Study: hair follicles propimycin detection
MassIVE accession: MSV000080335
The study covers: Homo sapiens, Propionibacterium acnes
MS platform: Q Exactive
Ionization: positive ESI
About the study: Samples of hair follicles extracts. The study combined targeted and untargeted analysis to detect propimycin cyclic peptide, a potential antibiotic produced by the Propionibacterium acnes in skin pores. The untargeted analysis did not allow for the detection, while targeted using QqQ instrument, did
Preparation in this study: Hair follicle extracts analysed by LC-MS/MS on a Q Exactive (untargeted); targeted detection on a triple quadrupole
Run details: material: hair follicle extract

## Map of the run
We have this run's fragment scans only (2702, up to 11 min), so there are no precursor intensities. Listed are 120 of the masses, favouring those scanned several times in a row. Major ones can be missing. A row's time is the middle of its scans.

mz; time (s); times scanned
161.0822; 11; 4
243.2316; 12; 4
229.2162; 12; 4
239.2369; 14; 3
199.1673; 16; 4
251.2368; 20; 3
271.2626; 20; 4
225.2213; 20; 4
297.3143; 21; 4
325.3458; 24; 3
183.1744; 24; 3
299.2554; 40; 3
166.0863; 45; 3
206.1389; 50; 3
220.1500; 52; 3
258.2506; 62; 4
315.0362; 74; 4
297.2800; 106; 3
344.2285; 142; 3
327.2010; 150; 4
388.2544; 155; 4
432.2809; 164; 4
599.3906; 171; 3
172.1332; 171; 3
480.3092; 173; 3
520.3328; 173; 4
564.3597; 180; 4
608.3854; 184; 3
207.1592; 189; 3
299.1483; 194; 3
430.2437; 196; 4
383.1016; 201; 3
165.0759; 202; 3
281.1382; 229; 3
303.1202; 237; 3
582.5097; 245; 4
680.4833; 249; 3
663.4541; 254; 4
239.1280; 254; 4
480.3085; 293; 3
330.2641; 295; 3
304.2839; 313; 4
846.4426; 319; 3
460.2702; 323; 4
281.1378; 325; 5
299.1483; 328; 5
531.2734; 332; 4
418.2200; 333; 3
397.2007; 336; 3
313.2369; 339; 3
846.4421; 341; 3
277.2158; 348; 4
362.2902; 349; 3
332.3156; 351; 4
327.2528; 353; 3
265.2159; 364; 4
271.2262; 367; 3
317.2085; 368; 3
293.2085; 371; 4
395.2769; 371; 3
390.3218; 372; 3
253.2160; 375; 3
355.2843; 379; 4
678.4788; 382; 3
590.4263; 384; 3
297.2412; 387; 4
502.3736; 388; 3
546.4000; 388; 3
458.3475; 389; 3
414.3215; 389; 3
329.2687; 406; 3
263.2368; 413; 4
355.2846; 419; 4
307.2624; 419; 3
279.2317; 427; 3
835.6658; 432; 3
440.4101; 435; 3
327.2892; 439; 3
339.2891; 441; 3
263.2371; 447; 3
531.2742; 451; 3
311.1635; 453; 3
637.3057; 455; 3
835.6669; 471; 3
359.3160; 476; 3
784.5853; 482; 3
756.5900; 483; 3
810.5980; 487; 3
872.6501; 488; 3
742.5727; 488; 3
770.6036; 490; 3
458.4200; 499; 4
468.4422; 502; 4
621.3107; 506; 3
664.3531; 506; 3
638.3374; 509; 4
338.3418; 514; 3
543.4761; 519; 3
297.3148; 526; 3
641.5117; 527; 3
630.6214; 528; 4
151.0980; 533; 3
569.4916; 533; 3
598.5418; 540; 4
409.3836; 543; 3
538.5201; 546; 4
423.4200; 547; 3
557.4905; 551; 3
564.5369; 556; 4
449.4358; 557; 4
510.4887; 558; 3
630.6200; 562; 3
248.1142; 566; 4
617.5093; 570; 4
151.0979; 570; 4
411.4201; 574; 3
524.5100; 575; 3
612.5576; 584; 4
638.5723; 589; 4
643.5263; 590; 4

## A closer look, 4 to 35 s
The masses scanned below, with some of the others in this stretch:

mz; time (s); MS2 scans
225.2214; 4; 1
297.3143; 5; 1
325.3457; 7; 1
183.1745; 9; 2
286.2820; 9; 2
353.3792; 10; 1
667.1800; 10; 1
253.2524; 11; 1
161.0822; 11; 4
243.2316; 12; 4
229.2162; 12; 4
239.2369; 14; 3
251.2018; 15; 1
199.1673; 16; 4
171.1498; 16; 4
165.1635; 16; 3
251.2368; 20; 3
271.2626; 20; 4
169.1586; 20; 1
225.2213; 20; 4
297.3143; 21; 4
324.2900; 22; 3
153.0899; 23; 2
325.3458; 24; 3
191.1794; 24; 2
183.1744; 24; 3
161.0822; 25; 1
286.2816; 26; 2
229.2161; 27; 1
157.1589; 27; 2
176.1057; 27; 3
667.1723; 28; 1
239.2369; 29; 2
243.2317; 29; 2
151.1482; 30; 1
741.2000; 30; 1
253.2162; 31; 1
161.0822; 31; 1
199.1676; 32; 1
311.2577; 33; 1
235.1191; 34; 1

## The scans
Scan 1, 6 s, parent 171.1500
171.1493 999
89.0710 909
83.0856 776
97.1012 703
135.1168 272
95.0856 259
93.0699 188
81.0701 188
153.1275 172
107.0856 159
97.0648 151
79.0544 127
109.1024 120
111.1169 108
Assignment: Likely formula C9H18N2O ([M+H]+, ion C9H19N2O+).
Annotated peaks:
- 171.1493 precursor
- 111.1169 C8H15+ loss of CH4N2O
- 107.0856 C8H11+
- 97.1012 C7H13+ loss of C2H6N2O
- 97.0648 C6H9O+ loss of C3H10N2
- 95.0856 C7H11+ loss of C2H8N2O
- 93.0699 C7H9+
- 89.0710 C3H9N2O+ loss of C6H10
- 83.0856 C6H11+ loss of C3H8N2O
- 81.0701 C6H9+ loss of C3H10N2O
- 79.0544 C6H7+
Possible structures for C9H18N2O [M+H]+ (probability):
- 3-Cyclohexyl-1,1-dimethylurea, CN(C)C(=O)NC1CCCCC1 12%
- 1-Cyclohexyl-3-ethylurea, CCNC(=O)NC1CCCCC1 5%
- something else 83%

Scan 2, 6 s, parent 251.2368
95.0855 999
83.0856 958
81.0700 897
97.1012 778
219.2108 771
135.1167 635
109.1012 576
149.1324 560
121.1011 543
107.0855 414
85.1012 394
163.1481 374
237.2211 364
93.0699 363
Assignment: Probably FA 16:1 methyl ester, C17H32O2, as [M+H-H2O]+.
Annotated peaks:
- 237.2211 C16H29O+ loss of CH2
- 219.2108 C16H27+ loss of CH4O
- 163.1481 C12H19+ loss of C5H12O
- 109.1012 C8H13+
- 107.0855 C8H11+
- 97.1012 C7H13+
- 95.0855 C7H11+
- 93.0699 C7H9+
- 85.1012 C6H13+
- 83.0856 C6H11+
- 81.0700 C6H9+

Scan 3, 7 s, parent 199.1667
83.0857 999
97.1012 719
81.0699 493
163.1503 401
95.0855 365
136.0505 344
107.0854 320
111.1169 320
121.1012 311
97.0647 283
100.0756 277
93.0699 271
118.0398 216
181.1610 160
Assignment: Unassigned.

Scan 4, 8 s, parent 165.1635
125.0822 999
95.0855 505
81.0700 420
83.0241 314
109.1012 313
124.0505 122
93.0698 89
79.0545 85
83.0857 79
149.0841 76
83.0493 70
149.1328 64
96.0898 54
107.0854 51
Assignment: Composition C12H21+; not identified further. Some main peaks are unassigned, so the spectrum may be mixed.

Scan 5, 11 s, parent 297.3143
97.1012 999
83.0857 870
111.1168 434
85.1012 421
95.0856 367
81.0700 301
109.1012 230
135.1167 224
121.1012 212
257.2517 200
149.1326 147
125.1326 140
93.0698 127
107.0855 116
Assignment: Best ion formula, uncertain: C20H41O+.
Annotated peaks:
- 125.1326 C9H17+
- 111.1168 C8H15+
- 109.1012 C8H13+
- 97.1012 C7H13+
- 95.0856 C7H11+
- 85.1012 C6H13+
- 83.0857 C6H11+
- 81.0700 C6H9+

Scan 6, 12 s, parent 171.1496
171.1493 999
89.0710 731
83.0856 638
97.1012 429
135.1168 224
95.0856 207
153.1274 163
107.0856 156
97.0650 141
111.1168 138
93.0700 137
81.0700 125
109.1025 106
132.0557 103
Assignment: Likely formula C9H18N2O ([M+H]+, ion C9H19N2O+).
Annotated peaks:
- 171.1493 precursor
- 111.1168 C8H15+ loss of CH4N2O
- 107.0856 C8H11+
- 97.1012 C7H13+ loss of C2H6N2O
- 97.0650 C6H9O+ loss of C3H10N2
- 95.0856 C7H11+ loss of C2H8N2O
- 93.0700 C7H9+
- 89.0710 C3H9N2O+ loss of C6H10
- 83.0856 C6H11+ loss of C3H8N2O
- 81.0700 C6H9+ loss of C3H10N2O

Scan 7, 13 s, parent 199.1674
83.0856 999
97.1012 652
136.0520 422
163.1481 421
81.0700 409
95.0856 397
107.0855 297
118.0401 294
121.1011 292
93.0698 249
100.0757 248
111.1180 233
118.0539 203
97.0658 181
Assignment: Low-mass fragments fit 97.1012 C7H13+, 95.0856 C7H11+, 83.0856 C6H11+, 81.0700 C6H9+.

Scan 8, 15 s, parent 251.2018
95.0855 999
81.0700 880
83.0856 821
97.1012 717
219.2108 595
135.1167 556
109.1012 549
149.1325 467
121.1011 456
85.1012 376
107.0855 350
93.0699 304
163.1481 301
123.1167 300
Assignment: Composition C16H27O2+; not identified further.
Annotated peaks:
- 163.1481 C12H19+ loss of C4H8O2
- 109.1012 C8H13+
- 107.0855 C8H11+
- 97.1012 C7H13+
- 95.0855 C7H11+
- 93.0699 C7H9+
- 85.1012 C6H13+
- 83.0856 C6H11+
- 81.0700 C6H9+

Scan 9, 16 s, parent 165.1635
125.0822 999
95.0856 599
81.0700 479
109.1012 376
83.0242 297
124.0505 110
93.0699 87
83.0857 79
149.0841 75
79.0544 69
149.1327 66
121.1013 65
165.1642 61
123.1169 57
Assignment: Composition C12H21+; not identified further.
Annotated peaks:
- 165.1642 precursor
- 109.1012 C8H13+ loss of C4H8
- 95.0856 C7H11+ loss of C5H10
- 93.0699 C7H9+ loss of C5H12
- 83.0857 C6H11+ loss of C6H10
- 81.0700 C6H9+ loss of C6H12
- 79.0544 C6H7+ loss of C6H14

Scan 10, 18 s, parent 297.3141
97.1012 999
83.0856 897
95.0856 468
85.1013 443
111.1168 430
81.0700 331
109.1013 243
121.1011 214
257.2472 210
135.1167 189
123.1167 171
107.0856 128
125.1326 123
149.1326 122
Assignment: Best ion formula, uncertain: C20H41O+.
Annotated peaks:
- 125.1326 C9H17+
- 111.1168 C8H15+
- 109.1013 C8H13+
- 97.1012 C7H13+
- 95.0856 C7H11+
- 85.1013 C6H13+
- 83.0856 C6H11+
- 81.0700 C6H9+

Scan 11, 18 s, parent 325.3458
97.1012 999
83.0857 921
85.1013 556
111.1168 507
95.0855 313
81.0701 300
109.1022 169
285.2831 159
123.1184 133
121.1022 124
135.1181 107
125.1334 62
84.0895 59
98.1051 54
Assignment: Tentatively the lipid FOH 22:1 (C22H44O, [M+H]+).
Annotated peaks:
- 125.1334 C9H17+
- 111.1168 C8H15+
- 97.1012 C7H13+
- 95.0855 C7H11+
- 85.1013 C6H13+
- 83.0857 C6H11+
- 81.0701 C6H9+

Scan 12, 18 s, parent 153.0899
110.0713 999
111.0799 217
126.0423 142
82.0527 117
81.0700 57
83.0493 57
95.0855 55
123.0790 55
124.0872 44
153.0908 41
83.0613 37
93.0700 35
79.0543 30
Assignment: Best ion formula, uncertain: C9H13O2+.

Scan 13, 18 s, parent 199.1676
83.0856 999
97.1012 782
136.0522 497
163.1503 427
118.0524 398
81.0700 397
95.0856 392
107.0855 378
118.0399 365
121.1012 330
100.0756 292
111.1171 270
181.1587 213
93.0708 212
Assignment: Low-mass fragments fit 111.1171 C8H15+, 97.1012 C7H13+, 95.0856 C7H11+, 83.0856 C6H11+, 81.0700 C6H9+.

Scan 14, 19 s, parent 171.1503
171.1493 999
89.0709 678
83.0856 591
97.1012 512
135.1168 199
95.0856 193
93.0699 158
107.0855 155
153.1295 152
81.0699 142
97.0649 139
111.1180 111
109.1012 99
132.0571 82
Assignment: Likely formula C9H18N2O ([M+H]+, ion C9H19N2O+).
Annotated peaks:
- 171.1493 precursor
- 109.1012 C8H13+ loss of CH6N2O
- 107.0855 C8H11+
- 97.1012 C7H13+ loss of C2H6N2O
- 97.0649 C6H9O+ loss of C3H10N2
- 95.0856 C7H11+ loss of C2H8N2O
- 93.0699 C7H9+
- 89.0709 C3H9N2O+ loss of C6H10
- 83.0856 C6H11+ loss of C3H8N2O
- 81.0699 C6H9+ loss of C3H10N2O

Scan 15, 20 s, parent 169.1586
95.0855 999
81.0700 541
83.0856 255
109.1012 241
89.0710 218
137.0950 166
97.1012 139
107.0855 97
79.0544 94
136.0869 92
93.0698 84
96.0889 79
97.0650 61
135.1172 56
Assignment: Likely formula C11H20O ([M+H]+, ion C11H21O+).
Annotated peaks:
- 109.1012 C8H13+ loss of C3H8O
- 107.0855 C8H11+
- 97.1012 C7H13+ loss of C4H8O
- 97.0650 C6H9O+ loss of C5H12
- 95.0855 C7H11+ loss of C4H10O
- 83.0856 C6H11+ loss of C5H10O
- 81.0700 C6H9+ loss of C5H12O
- 79.0544 C6H7+
Possible structures for C11H20O [M+H]+ (probability):
- 10-Undecenal, C=CCCCCCCCCC=O 9%
- 10-undecen-2-one, C=CCCCCCCCC(C)=O 5%
- cycloundecanone, O=C1CCCCCCCCCC1 3%
- something else 83%

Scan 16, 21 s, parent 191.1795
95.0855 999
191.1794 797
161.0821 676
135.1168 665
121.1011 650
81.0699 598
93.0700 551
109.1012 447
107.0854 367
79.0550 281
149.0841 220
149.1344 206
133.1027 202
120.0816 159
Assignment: Low-mass fragments fit 109.1012 C8H13+, 107.0854 C8H11+, 95.0855 C7H11+, 93.0700 C7H9+, 81.0699 C6H9+, 79.0550 C6H7+.

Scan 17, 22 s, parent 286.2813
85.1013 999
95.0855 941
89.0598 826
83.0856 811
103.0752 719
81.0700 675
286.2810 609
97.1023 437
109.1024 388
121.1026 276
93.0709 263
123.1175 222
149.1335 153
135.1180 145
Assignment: Low-mass fragments fit 85.1013 C6H13+, 83.0856 C6H11+, 81.0700 C6H9+.

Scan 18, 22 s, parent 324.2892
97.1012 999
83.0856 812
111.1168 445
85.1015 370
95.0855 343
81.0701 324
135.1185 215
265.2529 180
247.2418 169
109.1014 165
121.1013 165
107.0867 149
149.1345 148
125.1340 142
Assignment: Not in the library, but it fragments like FA 18:1 amide offset by +42.0106 = +C2H2O. Formula C20H37NO2, [M+H]+. The scaffold is a hypothesis.
Annotated peaks:
- 265.2529 C18H33O+ loss of C2H5NO
- 247.2418 C18H31+ loss of C2H7NO2
- 111.1168 C8H15+
- 109.1014 C8H13+
- 97.1012 C7H13+
- 95.0855 C7H11+
- 85.1015 C6H13+
- 83.0856 C6H11+
- 81.0701 C6H9+

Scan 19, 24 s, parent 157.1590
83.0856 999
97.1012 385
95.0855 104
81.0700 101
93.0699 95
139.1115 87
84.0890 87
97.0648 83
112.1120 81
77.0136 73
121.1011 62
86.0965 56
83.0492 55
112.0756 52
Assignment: Likely formula C10H20O ([M+H]+, ion C10H21O+).
Annotated peaks:
- 97.1012 C7H13+ loss of C3H8O
- 95.0855 C7H11+
- 83.0856 C6H11+ loss of C4H10O
- 81.0700 C6H9+

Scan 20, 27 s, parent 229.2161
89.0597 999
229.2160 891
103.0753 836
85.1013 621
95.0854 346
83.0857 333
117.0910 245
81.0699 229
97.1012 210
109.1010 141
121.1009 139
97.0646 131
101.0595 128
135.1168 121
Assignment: Likely formula C14H28O2 ([M+H]+, ion C14H29O2+). Likely class: Fatty Acyls.
Annotated peaks:
- 229.2160 precursor
- 117.0910 C6H13O2+
- 109.1010 C8H13+
- 103.0753 C5H11O2+
- 101.0595 C5H9O2+
- 97.1012 C7H13+
- 97.0646 C6H9O+
- 95.0854 C7H11+
- 85.1013 C6H13+
- 83.0857 C6H11+
- 81.0699 C6H9+
Possible structures for C14H28O2 [M+H]+ (probability):
- Ethyl dodecanoate, CCCCCCCCCCCC(=O)OCC 8%
- Myristic acid, CCCCCCCCCCCCCC(=O)O 7%
- something else 85%

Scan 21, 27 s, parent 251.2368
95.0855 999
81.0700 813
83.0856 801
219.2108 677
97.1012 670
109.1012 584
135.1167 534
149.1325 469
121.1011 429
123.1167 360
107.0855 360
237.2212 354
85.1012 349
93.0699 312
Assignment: Probably FA 16:1 methyl ester, C17H32O2, as [M+H-H2O]+.
Annotated peaks:
- 237.2212 C16H29O+ loss of CH2
- 219.2108 C16H27+ loss of CH4O
- 109.1012 C8H13+
- 107.0855 C8H11+
- 97.1012 C7H13+
- 95.0855 C7H11+
- 93.0699 C7H9+
- 85.1012 C6H13+
- 83.0856 C6H11+
- 81.0700 C6H9+

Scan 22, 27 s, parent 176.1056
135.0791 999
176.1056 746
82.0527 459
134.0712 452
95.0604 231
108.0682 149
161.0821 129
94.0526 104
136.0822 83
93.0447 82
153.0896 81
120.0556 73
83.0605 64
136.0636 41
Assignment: Best ion formula, uncertain: C9H15NNaO+. This ion alone may not settle the call.

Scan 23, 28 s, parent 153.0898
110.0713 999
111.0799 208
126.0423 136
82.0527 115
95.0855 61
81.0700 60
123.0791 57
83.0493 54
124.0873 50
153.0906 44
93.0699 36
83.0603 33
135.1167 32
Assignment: Best ion formula, uncertain: C9H13O2+.

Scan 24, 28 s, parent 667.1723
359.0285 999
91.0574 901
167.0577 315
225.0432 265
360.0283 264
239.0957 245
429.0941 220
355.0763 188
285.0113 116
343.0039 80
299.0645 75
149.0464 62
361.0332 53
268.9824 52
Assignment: Reads as siloxane background ion.

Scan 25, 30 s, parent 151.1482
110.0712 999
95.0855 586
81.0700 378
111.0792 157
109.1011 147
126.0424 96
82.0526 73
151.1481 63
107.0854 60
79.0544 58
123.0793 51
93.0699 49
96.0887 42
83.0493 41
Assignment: Composition C11H19+; not identified further. Some main peaks are unassigned, so the spectrum may be mixed.

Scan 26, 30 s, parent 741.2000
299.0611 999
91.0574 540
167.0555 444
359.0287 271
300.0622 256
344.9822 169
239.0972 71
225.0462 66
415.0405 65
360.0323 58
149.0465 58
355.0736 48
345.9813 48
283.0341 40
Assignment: Reads as siloxane background ion.

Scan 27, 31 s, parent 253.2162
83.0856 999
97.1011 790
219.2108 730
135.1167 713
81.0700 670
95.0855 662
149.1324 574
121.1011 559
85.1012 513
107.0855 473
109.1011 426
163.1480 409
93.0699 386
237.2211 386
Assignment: Best ion formula, uncertain: C16H29O2+.
Annotated peaks:
- 163.1480 C12H19+ loss of C4H10O2
- 109.1011 C8H13+
- 107.0855 C8H11+
- 97.1011 C7H13+
- 95.0855 C7H11+
- 93.0699 C7H9+
- 85.1012 C6H13+
- 83.0856 C6H11+
- 81.0700 C6H9+

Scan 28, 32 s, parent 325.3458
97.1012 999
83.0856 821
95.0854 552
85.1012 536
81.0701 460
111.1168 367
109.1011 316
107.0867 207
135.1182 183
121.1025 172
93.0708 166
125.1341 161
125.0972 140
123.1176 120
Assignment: Tentatively the lipid FOH 22:1 (C22H44O, [M+H]+).
Annotated peaks:
- 111.1168 C8H15+
- 109.1011 C8H13+
- 97.1012 C7H13+
- 95.0854 C7H11+
- 85.1012 C6H13+
- 83.0856 C6H11+
- 81.0701 C6H9+

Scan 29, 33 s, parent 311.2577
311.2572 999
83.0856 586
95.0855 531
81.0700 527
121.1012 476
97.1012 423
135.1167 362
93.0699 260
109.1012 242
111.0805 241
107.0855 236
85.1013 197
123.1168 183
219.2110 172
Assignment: Level 4: C19H35O3+.
Annotated peaks:
- 311.2572 precursor
- 219.2110 C16H27+ loss of C3H8O3
- 111.0805 C7H11O+
- 109.1012 C8H13+
- 107.0855 C8H11+
- 97.1012 C7H13+
- 95.0855 C7H11+
- 93.0699 C7H9+
- 85.1013 C6H13+
- 83.0856 C6H11+
- 81.0700 C6H9+

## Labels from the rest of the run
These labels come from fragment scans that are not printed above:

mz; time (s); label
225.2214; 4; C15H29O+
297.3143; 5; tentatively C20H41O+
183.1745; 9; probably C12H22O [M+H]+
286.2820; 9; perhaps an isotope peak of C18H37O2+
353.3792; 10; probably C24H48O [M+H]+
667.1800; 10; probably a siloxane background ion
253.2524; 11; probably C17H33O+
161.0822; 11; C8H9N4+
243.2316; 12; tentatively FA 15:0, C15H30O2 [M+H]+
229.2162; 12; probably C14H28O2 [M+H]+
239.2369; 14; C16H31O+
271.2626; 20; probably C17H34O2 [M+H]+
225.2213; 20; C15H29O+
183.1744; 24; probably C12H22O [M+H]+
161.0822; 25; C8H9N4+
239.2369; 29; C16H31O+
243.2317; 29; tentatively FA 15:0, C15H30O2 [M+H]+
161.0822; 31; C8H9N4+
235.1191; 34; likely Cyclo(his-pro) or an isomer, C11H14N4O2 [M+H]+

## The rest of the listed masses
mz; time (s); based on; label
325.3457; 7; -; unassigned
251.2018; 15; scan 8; C16H27O2+
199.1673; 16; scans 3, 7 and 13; unassigned
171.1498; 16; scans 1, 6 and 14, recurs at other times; probably C9H18N2O [M+H]+ (perhaps background, or a peak's tail)
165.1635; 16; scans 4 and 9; probably C12H21+ (the spectrum may be mixed)
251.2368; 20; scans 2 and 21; likely FA 16:1 methyl ester, C17H32O2 [M+H-H2O]+
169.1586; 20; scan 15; probably C11H20O [M+H]+
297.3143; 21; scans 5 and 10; tentatively C20H41O+
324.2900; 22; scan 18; probably C20H37NO2 [M+H]+
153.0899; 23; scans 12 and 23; tentatively C9H13O2+
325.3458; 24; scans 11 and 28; tentatively FOH 22:1, C22H44O [M+H]+
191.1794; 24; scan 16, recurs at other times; unassigned (perhaps background, or a peak's tail)
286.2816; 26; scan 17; unassigned
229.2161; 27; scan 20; probably C14H28O2 [M+H]+
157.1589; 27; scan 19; probably C10H20O [M+H]+
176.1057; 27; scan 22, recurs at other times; tentatively C9H15NNaO+ (perhaps background, or a peak's tail)
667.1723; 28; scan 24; probably a siloxane background ion
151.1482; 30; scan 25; probably C11H19+ (the spectrum may be mixed)
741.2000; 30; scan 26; probably a siloxane background ion
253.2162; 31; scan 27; tentatively C16H29O2+
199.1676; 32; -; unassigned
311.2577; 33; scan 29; C19H35O3+